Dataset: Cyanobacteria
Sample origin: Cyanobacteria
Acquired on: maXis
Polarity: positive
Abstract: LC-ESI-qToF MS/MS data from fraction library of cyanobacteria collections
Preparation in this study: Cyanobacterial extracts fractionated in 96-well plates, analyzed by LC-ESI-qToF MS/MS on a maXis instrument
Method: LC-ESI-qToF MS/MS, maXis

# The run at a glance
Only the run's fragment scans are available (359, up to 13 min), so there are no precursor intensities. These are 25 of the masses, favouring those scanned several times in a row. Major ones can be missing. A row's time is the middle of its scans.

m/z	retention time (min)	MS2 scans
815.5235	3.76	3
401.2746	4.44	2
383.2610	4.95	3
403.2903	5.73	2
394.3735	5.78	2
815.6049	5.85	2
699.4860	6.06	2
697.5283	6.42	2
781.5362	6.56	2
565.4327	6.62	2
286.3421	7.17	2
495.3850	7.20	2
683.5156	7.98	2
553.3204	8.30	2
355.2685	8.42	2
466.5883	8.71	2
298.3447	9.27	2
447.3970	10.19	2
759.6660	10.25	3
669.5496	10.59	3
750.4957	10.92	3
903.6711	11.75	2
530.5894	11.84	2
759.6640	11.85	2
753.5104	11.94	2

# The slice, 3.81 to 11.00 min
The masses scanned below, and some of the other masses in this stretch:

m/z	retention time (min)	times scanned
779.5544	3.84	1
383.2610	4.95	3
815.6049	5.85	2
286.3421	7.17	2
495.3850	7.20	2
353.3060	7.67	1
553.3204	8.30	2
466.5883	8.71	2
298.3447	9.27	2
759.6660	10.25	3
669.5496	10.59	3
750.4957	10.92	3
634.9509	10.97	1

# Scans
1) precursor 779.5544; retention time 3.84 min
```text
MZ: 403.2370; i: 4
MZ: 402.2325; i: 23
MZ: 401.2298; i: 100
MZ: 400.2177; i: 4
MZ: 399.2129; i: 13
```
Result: Tentative composition C40H80N2O10P+. Estimated probability 0.59.

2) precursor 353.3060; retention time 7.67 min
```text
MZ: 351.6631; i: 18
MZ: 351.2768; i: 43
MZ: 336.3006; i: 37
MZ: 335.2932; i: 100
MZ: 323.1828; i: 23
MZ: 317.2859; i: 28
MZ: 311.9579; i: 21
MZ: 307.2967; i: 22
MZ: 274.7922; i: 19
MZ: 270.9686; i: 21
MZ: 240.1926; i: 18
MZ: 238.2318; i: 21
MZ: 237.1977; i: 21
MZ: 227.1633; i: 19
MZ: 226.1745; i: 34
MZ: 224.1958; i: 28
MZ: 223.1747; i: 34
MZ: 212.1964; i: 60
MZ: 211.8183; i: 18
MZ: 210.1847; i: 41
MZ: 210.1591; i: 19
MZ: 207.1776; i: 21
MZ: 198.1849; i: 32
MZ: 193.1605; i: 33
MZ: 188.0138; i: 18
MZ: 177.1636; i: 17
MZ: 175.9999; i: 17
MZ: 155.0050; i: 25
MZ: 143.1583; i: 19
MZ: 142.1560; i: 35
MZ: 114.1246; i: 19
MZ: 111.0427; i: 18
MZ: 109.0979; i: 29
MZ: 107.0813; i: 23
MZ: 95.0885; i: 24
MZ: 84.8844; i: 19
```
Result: Tentative composition C22H41O3+.

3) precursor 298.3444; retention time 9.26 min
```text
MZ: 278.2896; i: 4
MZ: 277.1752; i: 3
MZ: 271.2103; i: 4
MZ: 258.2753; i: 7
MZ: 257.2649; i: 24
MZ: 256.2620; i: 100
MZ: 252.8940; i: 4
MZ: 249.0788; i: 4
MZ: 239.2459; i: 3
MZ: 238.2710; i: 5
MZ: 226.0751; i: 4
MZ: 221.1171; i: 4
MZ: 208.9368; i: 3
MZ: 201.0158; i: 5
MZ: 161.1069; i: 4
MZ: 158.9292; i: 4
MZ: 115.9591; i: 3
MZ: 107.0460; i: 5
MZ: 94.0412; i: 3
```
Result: Tentative composition C20H44N+. This scan alone may not settle the call. Some main peaks are unassigned, so the spectrum may be mixed.

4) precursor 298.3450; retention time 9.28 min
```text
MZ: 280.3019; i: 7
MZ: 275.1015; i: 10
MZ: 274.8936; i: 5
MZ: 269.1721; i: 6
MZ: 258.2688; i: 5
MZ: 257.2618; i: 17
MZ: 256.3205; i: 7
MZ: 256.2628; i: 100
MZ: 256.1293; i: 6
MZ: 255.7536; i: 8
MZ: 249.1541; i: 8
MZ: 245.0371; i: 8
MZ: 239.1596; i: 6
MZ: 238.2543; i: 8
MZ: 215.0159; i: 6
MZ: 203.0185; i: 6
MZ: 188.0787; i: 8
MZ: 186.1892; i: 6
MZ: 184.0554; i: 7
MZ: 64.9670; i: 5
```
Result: Tentative composition C20H44N+. Some main peaks are unassigned, so the spectrum may be mixed.

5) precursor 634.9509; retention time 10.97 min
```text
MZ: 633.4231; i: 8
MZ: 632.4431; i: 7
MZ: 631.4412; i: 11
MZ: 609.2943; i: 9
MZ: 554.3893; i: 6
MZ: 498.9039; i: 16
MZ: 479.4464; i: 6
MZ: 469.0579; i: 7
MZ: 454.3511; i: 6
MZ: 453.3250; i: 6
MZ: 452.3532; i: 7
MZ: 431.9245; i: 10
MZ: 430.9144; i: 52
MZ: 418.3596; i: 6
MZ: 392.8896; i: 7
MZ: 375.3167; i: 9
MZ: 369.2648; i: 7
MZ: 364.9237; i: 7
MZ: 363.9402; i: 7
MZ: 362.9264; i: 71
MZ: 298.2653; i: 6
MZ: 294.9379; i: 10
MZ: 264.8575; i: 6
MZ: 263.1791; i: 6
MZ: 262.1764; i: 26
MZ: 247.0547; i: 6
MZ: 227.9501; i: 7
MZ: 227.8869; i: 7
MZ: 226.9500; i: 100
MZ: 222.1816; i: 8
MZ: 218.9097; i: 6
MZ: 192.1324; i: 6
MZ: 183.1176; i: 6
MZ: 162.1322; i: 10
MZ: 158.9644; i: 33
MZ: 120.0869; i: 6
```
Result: Likely inorganic or metal-containing ion. This scan alone may not settle the call. Estimated probability 0.70.

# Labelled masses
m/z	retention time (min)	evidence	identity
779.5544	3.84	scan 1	tentatively C40H80N2O10P+
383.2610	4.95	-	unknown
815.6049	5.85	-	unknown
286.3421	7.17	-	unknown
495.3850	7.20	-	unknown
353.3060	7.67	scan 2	tentatively C22H41O3+
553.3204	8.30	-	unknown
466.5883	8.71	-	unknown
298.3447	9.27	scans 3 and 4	tentatively C20H44N+ (the spectrum may be mixed)
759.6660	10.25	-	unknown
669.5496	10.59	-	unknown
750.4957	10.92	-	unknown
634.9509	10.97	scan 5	probably an inorganic or metal-containing ion